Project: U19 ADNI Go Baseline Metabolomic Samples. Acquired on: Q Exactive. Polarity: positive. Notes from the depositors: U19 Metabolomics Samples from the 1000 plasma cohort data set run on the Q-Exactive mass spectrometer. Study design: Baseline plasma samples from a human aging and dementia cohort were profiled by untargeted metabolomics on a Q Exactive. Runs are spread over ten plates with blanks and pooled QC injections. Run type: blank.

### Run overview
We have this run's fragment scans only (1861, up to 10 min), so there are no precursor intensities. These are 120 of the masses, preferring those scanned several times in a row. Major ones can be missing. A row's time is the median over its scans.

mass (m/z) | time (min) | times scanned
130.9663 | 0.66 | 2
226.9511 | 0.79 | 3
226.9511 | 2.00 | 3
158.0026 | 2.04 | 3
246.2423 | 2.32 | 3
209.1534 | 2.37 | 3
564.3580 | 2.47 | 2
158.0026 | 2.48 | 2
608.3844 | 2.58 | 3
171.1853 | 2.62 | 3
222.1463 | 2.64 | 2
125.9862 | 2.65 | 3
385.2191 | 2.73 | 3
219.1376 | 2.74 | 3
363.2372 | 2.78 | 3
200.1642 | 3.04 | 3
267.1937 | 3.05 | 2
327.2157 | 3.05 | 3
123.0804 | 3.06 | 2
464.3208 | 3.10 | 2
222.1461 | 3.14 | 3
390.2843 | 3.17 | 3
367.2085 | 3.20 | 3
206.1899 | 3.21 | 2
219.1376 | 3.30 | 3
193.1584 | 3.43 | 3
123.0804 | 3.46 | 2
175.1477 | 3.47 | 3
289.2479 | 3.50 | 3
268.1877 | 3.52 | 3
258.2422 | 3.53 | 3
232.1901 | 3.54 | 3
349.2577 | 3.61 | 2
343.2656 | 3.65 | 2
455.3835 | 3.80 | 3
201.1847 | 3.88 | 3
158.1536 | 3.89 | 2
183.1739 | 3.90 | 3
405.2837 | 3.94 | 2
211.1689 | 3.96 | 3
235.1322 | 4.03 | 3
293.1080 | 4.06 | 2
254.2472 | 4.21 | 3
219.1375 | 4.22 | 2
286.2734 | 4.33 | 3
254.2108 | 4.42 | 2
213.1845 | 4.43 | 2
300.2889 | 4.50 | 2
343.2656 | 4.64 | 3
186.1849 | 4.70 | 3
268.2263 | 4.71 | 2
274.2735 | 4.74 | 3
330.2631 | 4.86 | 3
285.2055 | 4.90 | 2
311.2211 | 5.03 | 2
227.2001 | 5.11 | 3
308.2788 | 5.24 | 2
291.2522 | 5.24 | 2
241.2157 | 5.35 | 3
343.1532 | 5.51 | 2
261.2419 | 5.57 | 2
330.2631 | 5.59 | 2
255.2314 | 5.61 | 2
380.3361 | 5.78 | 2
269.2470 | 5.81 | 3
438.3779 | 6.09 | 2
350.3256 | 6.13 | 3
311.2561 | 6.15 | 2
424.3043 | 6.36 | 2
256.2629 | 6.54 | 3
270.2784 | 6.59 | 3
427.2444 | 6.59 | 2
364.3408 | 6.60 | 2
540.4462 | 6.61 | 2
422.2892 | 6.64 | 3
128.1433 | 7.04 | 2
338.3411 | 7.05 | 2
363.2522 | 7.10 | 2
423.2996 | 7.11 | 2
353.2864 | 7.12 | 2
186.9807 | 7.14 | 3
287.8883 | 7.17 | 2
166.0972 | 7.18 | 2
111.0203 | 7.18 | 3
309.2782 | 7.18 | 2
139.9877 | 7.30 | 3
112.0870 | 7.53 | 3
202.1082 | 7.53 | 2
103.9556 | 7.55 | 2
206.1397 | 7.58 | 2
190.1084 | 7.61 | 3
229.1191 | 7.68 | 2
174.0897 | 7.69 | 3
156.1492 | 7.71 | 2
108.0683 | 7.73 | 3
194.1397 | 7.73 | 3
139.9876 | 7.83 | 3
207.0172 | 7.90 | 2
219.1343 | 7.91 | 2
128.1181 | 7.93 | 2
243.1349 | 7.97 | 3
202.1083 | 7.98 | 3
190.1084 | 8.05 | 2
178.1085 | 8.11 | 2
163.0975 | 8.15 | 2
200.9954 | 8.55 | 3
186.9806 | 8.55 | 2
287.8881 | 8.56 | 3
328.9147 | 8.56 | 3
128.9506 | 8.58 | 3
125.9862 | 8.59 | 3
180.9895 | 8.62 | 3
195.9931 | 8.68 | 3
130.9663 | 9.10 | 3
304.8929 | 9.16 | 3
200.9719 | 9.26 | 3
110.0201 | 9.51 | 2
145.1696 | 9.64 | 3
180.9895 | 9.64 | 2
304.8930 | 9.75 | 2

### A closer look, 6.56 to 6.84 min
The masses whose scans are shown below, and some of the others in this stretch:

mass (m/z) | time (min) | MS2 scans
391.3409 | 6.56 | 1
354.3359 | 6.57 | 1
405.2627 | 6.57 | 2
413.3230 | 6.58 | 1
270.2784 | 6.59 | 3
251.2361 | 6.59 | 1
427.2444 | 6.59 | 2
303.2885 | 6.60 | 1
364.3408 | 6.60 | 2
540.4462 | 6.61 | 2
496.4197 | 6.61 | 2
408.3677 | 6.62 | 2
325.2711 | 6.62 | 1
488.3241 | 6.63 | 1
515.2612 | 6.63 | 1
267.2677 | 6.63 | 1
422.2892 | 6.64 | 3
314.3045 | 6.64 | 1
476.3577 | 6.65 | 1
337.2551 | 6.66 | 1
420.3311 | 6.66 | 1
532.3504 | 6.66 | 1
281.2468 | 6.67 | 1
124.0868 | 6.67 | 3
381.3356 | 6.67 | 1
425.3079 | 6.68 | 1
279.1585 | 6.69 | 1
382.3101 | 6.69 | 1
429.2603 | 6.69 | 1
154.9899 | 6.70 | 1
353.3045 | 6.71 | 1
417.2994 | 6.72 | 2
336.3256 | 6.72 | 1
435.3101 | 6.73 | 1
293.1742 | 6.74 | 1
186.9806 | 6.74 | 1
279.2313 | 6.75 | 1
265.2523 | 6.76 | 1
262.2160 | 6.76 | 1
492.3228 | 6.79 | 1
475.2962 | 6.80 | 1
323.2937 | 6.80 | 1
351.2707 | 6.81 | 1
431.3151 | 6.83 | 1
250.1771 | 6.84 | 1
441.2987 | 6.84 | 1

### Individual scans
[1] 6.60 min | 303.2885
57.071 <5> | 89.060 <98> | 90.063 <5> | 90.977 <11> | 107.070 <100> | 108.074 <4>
[M+H]+ of C18H38O3; a weak lead is 2-(2-tetradecoxyethoxy)ethanol, CCCCCCCCCCCCCCOCCOCCO or something close to it. Confidence 0.51.
Assigned peaks: 57.071 = C4H9+; 107.070 = C4H11O3+

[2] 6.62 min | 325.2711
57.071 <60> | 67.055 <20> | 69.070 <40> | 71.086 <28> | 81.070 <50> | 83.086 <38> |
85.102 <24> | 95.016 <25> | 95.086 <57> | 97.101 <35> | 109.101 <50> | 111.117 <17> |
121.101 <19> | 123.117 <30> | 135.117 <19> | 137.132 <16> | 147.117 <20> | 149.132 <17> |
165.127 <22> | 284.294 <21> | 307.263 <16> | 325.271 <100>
Comes out with scan 1, and the two masses fit one molecule, C18H38O3, as [M+H]+ there and [M+Na]+ here. The ion is then C18H38NaO3+.
Assigned peaks: 57.071 = C4H9+; 67.055 = C5H7+; 69.070 = C5H9+; 71.086 = C5H11+; 81.070 = C6H9+; 83.086 = C6H11+; 85.102 = C6H13+; 95.086 = C7H11+; 97.101 = C7H13+; 109.101 = C8H13+; 111.117 = C8H15+; 137.132 = C10H17+; 149.132 = C11H17+; 325.271 = precursor

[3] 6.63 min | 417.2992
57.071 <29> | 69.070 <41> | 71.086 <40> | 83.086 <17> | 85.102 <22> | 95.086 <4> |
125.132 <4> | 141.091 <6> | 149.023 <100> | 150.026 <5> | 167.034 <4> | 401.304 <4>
Best ion formula, uncertain: C26H41O4+. Confidence 0.57.
Assigned peaks: 57.071 = C4H9+; 69.070 = C5H9+; 71.086 = C5H11+; 83.086 = C6H11+; 85.102 = C6H13+; 95.086 = C7H11+; 125.132 = C9H17+; 141.091 = C8H13O2+; 149.023 = C8H5O3+; 167.034 = C8H7O4+

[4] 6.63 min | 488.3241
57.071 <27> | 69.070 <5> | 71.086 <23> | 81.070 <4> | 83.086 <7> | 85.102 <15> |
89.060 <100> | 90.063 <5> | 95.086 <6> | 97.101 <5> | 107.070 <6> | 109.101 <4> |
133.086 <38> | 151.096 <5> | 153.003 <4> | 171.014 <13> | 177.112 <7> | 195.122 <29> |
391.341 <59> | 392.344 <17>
[M+NH4]+ of C22H46O8S; a weak lead is CCCCCCCCCCCCCCOCCOCCOCCOCCOS(=O)(=O)O or something close to it. Confidence 0.62. Likely class: Organic sulfuric acids and derivatives.
Assigned peaks: 57.071 = C4H9+; 69.070 = C5H9+; 71.086 = C5H11+; 81.070 = C6H9+; 83.086 = C6H11+; 85.102 = C6H13+; 89.060 = C4H9O2+; 95.086 = C7H11+; 97.101 = C7H13+; 107.070 = C4H11O3+; 109.101 = C8H13+; 133.086 = C6H13O3+; 151.096 = C6H15O4+; 177.112 = C8H17O4+; 195.122 = C8H19O5+; 391.341 = C22H47O5+

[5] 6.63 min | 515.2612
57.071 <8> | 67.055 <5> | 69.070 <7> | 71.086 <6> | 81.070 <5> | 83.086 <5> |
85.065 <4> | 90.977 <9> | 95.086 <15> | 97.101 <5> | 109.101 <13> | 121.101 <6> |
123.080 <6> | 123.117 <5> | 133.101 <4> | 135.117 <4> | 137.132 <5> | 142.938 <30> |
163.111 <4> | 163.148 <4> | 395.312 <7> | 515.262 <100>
Elutes with scan 4, and the two masses fit one molecule, C22H46O8S, as [M+NH4]+ there and [M+2Na-H]+ here. From this scan alone: Small ions: 163.148 C12H19+, 137.132 C10H17+, 133.101 C10H13+, 123.080 C8H11O+, 109.101 C8H13+, 97.101 C7H13+, 95.086 C7H11+, 85.065 C5H9O+, 83.086 C6H11+, 81.070 C6H9+. No formula scored well. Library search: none.

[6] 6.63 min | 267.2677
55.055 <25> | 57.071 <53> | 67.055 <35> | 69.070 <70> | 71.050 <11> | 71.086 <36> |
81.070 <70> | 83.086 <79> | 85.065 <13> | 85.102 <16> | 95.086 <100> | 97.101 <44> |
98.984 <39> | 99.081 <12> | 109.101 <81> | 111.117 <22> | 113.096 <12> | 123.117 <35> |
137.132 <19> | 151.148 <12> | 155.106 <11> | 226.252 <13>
The ion is C18H35O+. Confidence 1.00. Likely class: Fatty Acyls.
Assigned peaks: 55.055 = C4H7+; 57.071 = C4H9+; 67.055 = C5H7+; 69.070 = C5H9+; 71.050 = C4H7O+; 71.086 = C5H11+; 81.070 = C6H9+; 83.086 = C6H11+; 85.065 = C5H9O+; 85.102 = C6H13+; 95.086 = C7H11+; 97.101 = C7H13+; 99.081 = C6H11O+; 109.101 = C8H13+; 111.117 = C8H15+; 113.096 = C7H13O+; 137.132 = C10H17+; 151.148 = C11H19+

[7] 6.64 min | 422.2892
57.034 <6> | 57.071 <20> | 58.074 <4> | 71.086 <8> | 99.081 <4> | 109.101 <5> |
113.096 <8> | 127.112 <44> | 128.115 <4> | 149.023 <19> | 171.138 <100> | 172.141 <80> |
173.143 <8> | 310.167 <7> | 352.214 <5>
Best ion formula, uncertain: C24H40NO5+. This scan alone may not settle the call. Confidence 0.83.
Assigned peaks: 57.034 = C3H5O+; 57.071 = C4H9+; 71.086 = C5H11+; 99.081 = C6H11O+; 109.101 = C8H13+; 113.096 = C7H13O+; 127.112 = C8H15O+; 149.023 = C8H5O3+; 171.138 = C10H19O2+

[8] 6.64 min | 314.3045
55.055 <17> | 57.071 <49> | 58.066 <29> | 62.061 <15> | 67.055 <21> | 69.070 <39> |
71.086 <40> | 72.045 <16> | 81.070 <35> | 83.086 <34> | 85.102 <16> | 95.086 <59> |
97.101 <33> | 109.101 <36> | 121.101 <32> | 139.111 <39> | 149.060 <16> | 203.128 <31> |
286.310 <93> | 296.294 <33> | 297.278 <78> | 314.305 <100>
The ion is C19H40NO2+. Confidence 0.99.
Assigned peaks: 55.055 = C4H7+; 57.071 = C4H9+; 58.066 = C3H8N+; 62.061 = C2H8NO+; 67.055 = C5H7+; 69.070 = C5H9+; 71.086 = C5H11+; 72.045 = C3H6NO+; 81.070 = C6H9+; 83.086 = C6H11+; 85.102 = C6H13+; 95.086 = C7H11+; 97.101 = C7H13+; 109.101 = C8H13+; 139.111 = C9H15O+; 297.278 = C19H37O2+; 314.305 = precursor

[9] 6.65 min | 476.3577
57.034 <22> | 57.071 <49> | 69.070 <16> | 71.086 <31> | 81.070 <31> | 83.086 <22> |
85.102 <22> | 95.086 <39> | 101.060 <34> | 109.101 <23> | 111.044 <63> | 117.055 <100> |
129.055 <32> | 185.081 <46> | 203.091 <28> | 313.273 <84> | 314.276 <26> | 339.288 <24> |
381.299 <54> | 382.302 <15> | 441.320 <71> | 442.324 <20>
Ion C25H50NO7+, likely [M+NH4]+ of C25H46O7; structure open. Confidence 0.95.
Candidates for C25H46O7 [M+NH4]+, with the chance of each: CCCCCCCCCCCCCCCC(CC(=O)OC(CO)COC(C)=O)OC(C)=O (10%); something else (90%)
Assigned peaks: 57.034 = C3H5O+; 57.071 = C4H9+; 69.070 = C5H9+; 71.086 = C5H11+; 81.070 = C6H9+; 83.086 = C6H11+; 85.102 = C6H13+; 95.086 = C7H11+; 101.060 = C5H9O2+; 109.101 = C8H13+; 111.044 = C6H7O2+; 117.055 = C5H9O3+; 129.055 = C6H9O3+; 185.081 = C9H13O4+; 203.091 = C9H15O5+; 381.299 = C23H41O4+

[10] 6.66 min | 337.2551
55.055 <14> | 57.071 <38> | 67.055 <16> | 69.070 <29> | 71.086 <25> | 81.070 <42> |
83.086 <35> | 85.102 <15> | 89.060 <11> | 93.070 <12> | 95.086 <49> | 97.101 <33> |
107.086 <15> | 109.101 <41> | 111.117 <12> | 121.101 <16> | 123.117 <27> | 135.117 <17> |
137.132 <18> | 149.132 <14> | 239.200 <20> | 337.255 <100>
Candidate ion formulas, none certain: C21H37OS+ 0.83. If C21H37OS+: assigned product ions: 149.132 C11H17+, 137.132 C10H17+, 111.117 C8H15+, 109.101 C8H13+, 107.086 C8H11+, 97.101 C7H13+, 95.086 C7H11+, 93.070 C7H9+, 85.102 C6H13+, 83.086 C6H11+, 81.070 C6H9+, 71.086 C5H11+, 69.070 C5H9+, 67.055 C5H7+, 57.071 C4H9+, 55.055 C4H7+. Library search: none.

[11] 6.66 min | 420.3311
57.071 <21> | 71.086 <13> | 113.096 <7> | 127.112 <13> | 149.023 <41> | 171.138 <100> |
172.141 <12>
Likely Triethylene glycol bis(2-ethylhexanoate), CCCCC(CC)C(=O)OCCOCCOCCOC(=O)C(CC)CCCC (C22H42O6, [M+NH4]+). Confidence 0.82.
Candidates for C22H42O6 [M+NH4]+, with the chance of each: Triethylene glycol bis(2-ethylhexanoate), CCCCC(CC)C(=O)OCCOCCOCCOC(=O)C(CC)CCCC (82%); something else (18%)
Assigned peaks: 57.071 = C4H9+ (*CCCC); 71.086 = C5H11+; 113.096 = C7H13O+; 127.112 = C8H15O+ (*C(=O)C(CC)CCCC); 171.138 = C10H19O2+ (*CCOC(=O)C(CC)CCCC)

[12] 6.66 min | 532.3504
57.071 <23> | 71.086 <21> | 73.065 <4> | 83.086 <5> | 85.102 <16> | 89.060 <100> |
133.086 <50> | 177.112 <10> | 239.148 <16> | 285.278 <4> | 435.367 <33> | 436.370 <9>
[M+NH4]+ of C24H50O9S; a weak lead is CCCCCCCCCCCCCCOCCOCCOCCOCCOCCOS(=O)(=O)O or something close to it. Confidence 0.69. Likely class: Organic sulfuric acids and derivatives.
Assigned peaks: 57.071 = C4H9+; 71.086 = C5H11+; 73.065 = C4H9O+; 83.086 = C6H11+; 85.102 = C6H13+; 89.060 = C4H9O2+; 133.086 = C6H13O3+; 177.112 = C8H17O4+; 239.148 = C10H23O6+; 285.278 = C18H37O2+; 435.367 = C24H51O6+

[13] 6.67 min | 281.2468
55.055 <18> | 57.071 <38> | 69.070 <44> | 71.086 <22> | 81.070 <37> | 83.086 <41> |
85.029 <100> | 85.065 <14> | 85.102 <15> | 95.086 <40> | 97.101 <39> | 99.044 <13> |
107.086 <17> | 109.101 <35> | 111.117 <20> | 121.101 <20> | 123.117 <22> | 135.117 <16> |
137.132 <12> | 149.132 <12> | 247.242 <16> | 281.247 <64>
The ion is C18H33O2+. Confidence 1.00.
Assigned peaks: 55.055 = C4H7+; 57.071 = C4H9+; 69.070 = C5H9+; 71.086 = C5H11+; 81.070 = C6H9+; 83.086 = C6H11+; 85.029 = C4H5O2+; 85.065 = C5H9O+; 85.102 = C6H13+; 95.086 = C7H11+; 97.101 = C7H13+; 99.044 = C5H7O2+; 107.086 = C8H11+; 109.101 = C8H13+; 111.117 = C8H15+; 137.132 = C10H17+; 149.132 = C11H17+; 281.247 = precursor

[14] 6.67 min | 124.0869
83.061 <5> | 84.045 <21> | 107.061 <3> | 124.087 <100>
Ion C6H10N3+, likely [M+H]+ of C6H9N3; structure open.

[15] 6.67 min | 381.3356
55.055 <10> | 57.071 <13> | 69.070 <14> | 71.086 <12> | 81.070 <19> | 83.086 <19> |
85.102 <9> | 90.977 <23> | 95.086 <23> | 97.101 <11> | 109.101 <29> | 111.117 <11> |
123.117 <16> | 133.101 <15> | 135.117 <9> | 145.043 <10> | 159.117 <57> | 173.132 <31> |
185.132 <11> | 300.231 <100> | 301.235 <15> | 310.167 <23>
Best ion formula, uncertain: C24H45O3+. Confidence 0.86.
Assigned peaks: 55.055 = C4H7+; 57.071 = C4H9+; 69.070 = C5H9+; 71.086 = C5H11+; 81.070 = C6H9+; 83.086 = C6H11+; 85.102 = C6H13+; 95.086 = C7H11+; 97.101 = C7H13+; 109.101 = C8H13+; 111.117 = C8H15+; 133.101 = C10H13+; 159.117 = C12H15+; 173.132 = C13H17+; 185.132 = C14H17+

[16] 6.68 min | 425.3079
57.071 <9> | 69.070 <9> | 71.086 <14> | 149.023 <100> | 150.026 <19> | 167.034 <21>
Small ions: 149.023 C8H5O3+, 71.086 C5H11+. Candidate ion formulas, none certain: C25H45O3S+ 0.13. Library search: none.

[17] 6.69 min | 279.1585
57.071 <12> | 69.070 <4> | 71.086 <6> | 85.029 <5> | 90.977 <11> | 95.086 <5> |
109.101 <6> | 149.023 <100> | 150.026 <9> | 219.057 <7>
Ion C16H23O4+, likely [M+H]+ of C16H22O4; structure open. Confidence 0.95. Likely class: Benzene and substituted derivatives.
Assigned peaks: 57.071 = C4H9+; 69.070 = C5H9+; 71.086 = C5H11+; 85.029 = C4H5O2+; 95.086 = C7H11+; 109.101 = C8H13+; 149.023 = C8H5O3+

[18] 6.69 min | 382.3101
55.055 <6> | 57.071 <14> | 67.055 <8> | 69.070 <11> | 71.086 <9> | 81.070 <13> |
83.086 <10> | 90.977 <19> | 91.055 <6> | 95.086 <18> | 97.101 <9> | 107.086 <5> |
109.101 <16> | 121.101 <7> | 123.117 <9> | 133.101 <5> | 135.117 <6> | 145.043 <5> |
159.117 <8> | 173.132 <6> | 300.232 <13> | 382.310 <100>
Small ions: 159.117 C12H15+, 133.101 C10H13+, 109.101 C8H13+, 107.086 C8H11+, 97.101 C7H13+, 95.086 C7H11+, 91.055 C7H7+, 83.086 C6H11+, 81.070 C6H9+, 71.086 C5H11+. No formula scored well. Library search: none.

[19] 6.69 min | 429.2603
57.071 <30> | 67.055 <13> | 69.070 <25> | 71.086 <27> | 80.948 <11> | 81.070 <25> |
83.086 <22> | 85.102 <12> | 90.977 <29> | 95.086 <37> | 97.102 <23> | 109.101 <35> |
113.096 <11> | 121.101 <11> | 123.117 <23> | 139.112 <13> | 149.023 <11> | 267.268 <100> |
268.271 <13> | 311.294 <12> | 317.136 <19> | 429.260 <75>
Best ion formula, uncertain: C24H38NaO5+. Confidence 0.59.
Assigned peaks: 57.071 = C4H9+; 67.055 = C5H7+; 69.070 = C5H9+; 71.086 = C5H11+; 81.070 = C6H9+; 83.086 = C6H11+; 85.102 = C6H13+; 95.086 = C7H11+; 97.102 = C7H13+; 109.101 = C8H13+; 113.096 = C7H13O+; 139.112 = C9H15O+; 149.023 = C8H5O3+; 267.268 = C18H35O+; 317.136 = C16H22NaO5+; 429.260 = precursor

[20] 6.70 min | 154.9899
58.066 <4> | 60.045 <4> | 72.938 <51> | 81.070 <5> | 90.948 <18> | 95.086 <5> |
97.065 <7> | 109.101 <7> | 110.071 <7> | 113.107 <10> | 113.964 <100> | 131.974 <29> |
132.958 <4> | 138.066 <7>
Reads as inorganic or metal-containing ion. Confidence 0.80.

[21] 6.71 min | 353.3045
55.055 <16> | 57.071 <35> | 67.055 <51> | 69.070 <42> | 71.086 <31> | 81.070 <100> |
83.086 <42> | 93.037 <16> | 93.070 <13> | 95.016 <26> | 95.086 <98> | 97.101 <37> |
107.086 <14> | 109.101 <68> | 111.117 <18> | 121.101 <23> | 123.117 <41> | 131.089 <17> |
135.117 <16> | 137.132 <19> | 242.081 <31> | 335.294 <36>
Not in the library, but it fragments like FA 22:1 offset by +13.9793 = +O -H2. (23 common, 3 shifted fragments) Formula C22H40O3, [M+H]+. Probably CH2 oxidized to a carbonyl; the site is not known. Treat the relationship as a lead only.
Assigned peaks: 55.055 = C4H7+; 57.071 = C4H9+; 67.055 = C5H7+; 69.070 = C5H9+; 71.086 = C5H11+; 81.070 = C6H9+; 83.086 = C6H11+; 93.070 = C7H9+; 95.086 = C7H11+; 97.101 = C7H13+; 107.086 = C8H11+; 109.101 = C8H13+; 111.117 = C8H15+; 137.132 = C10H17+; 335.294 = C22H39O2+

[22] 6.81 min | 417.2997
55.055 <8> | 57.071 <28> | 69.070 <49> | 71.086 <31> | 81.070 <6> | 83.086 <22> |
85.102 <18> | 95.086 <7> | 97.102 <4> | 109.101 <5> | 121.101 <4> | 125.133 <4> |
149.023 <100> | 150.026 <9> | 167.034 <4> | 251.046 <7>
Best ion formula, uncertain: C26H41O4+. Confidence 0.57.
Assigned peaks: 55.055 = C4H7+; 57.071 = C4H9+; 69.070 = C5H9+; 71.086 = C5H11+; 81.070 = C6H9+; 83.086 = C6H11+; 85.102 = C6H13+; 95.086 = C7H11+; 97.102 = C7H13+; 109.101 = C8H13+; 125.133 = C9H17+; 149.023 = C8H5O3+; 167.034 = C8H7O4+

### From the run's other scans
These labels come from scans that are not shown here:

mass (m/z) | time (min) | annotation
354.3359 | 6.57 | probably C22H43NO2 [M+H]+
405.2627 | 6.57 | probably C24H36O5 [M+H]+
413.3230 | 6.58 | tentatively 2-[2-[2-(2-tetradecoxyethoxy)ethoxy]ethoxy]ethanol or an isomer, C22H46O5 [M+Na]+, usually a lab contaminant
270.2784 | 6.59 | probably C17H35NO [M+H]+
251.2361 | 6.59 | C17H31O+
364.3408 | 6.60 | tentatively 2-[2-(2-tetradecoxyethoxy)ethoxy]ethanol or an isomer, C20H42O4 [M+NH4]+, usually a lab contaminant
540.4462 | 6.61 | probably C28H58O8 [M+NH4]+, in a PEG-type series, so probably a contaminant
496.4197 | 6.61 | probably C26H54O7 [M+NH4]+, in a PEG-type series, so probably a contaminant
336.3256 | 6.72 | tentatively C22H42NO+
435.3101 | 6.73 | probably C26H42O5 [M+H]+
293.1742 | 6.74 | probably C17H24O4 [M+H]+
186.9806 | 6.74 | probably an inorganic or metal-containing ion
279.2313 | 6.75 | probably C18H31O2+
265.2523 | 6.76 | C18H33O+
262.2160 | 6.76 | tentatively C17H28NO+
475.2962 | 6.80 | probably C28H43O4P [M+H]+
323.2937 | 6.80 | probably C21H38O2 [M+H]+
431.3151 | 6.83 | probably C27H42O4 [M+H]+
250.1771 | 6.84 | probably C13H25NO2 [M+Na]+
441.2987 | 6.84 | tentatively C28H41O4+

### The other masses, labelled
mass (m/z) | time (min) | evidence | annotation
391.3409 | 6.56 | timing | probably [M+H]+ of the molecule that gives 413.3230 (C22H46O5), usually a lab contaminant
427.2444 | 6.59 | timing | probably [M+Na]+ of the molecule that gives 405.2627 (C24H36O5)
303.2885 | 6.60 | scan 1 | tentatively 2-(2-tetradecoxyethoxy)ethanol or an isomer, C18H38O3 [M+H]+, usually a lab contaminant
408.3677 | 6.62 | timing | probably [M+NH4]+ of the molecule that gives 413.3230 (C22H46O5), usually a lab contaminant
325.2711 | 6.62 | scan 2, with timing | probably [M+Na]+ of the molecule that gives 303.2885 (tentatively 2-(2-tetradecoxyethoxy)ethanol or an isomer), usually a lab contaminant
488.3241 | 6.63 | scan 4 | tentatively CCCCCCCCCCCCCCOCCOCCOCCOCCOS(=O)(=O)O or an isomer, C22H46O8S [M+NH4]+, usually a lab contaminant
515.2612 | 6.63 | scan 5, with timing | probably [M+2Na-H]+ of the molecule that gives 488.3241 (tentatively CCCCCCCCCCCCCCOCCOCCOCCOCCOS(=O)(=O)O or an isomer), usually a lab contaminant
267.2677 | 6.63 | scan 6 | C18H35O+
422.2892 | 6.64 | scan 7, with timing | probably [M+NH4]+ of the molecule that gives 405.2627 (C24H36O5)
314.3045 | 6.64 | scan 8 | C19H40NO2+
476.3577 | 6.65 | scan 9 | probably C25H46O7 [M+NH4]+
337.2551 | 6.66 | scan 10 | unknown
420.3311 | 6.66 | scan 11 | likely Triethylene glycol bis(2-ethylhexanoate), C22H42O6 [M+NH4]+, usually a lab contaminant
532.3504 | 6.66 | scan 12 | tentatively CCCCCCCCCCCCCCOCCOCCOCCOCCOCCOS(=O)(=O)O or an isomer, C24H50O9S [M+NH4]+, usually a lab contaminant
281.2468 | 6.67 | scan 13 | C18H33O2+
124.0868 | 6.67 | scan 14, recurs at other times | probably C6H9N3 [M+H]+ (perhaps background, or a peak's tail)
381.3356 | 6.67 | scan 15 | tentatively C24H45O3+
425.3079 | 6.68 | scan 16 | unknown
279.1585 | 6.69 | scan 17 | probably C16H22O4 [M+H]+
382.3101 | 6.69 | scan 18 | unknown
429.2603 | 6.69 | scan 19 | tentatively C24H38NaO5+
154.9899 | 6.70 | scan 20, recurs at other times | probably an inorganic or metal-containing ion (perhaps background, or a peak's tail)
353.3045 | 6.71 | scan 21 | probably C22H40O3 [M+H]+
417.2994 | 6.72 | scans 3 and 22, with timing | probably [M+H-H2O]+ of the molecule that gives 435.3101 (C26H42O5)
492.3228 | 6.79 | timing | probably [M+NH4]+ of the molecule that gives 475.2962 (C28H43O4P)
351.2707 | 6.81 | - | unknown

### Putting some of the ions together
- At 6.57 min, 3 masses probably come from one molecule, C24H36O5: 405.2627 [M+H]+, 427.2444 [M+Na]+ and 422.2892 [M+NH4]+.
- At 6.58 min, 3 masses probably come from one molecule, tentatively 2-[2-[2-(2-tetradecoxyethoxy)ethoxy]ethoxy]ethanol or an isomer (C22H46O5), usually a lab contaminant: 413.3230 [M+Na]+, 391.3409 [M+H]+ and 408.3677 [M+NH4]+.
- At 6.60 min, 2 masses probably come from one molecule, tentatively 2-(2-tetradecoxyethoxy)ethanol or an isomer (C18H38O3), usually a lab contaminant: 303.2885 [M+H]+ and 325.2711 [M+Na]+.
- At 6.63 min, 2 masses probably come from one molecule, tentatively CCCCCCCCCCCCCCOCCOCCOCCOCCOS(=O)(=O)O or an isomer (C22H46O8S), usually a lab contaminant: 488.3241 [M+NH4]+ and 515.2612 [M+2Na-H]+.
- At 6.73 min, 2 masses probably come from one molecule, C26H42O5: 435.3101 [M+H]+ and 417.2994 [M+H-H2O]+.
- At 6.80 min, 2 masses probably come from one molecule, C28H43O4P: 475.2962 [M+H]+ and 492.3228 [M+NH4]+.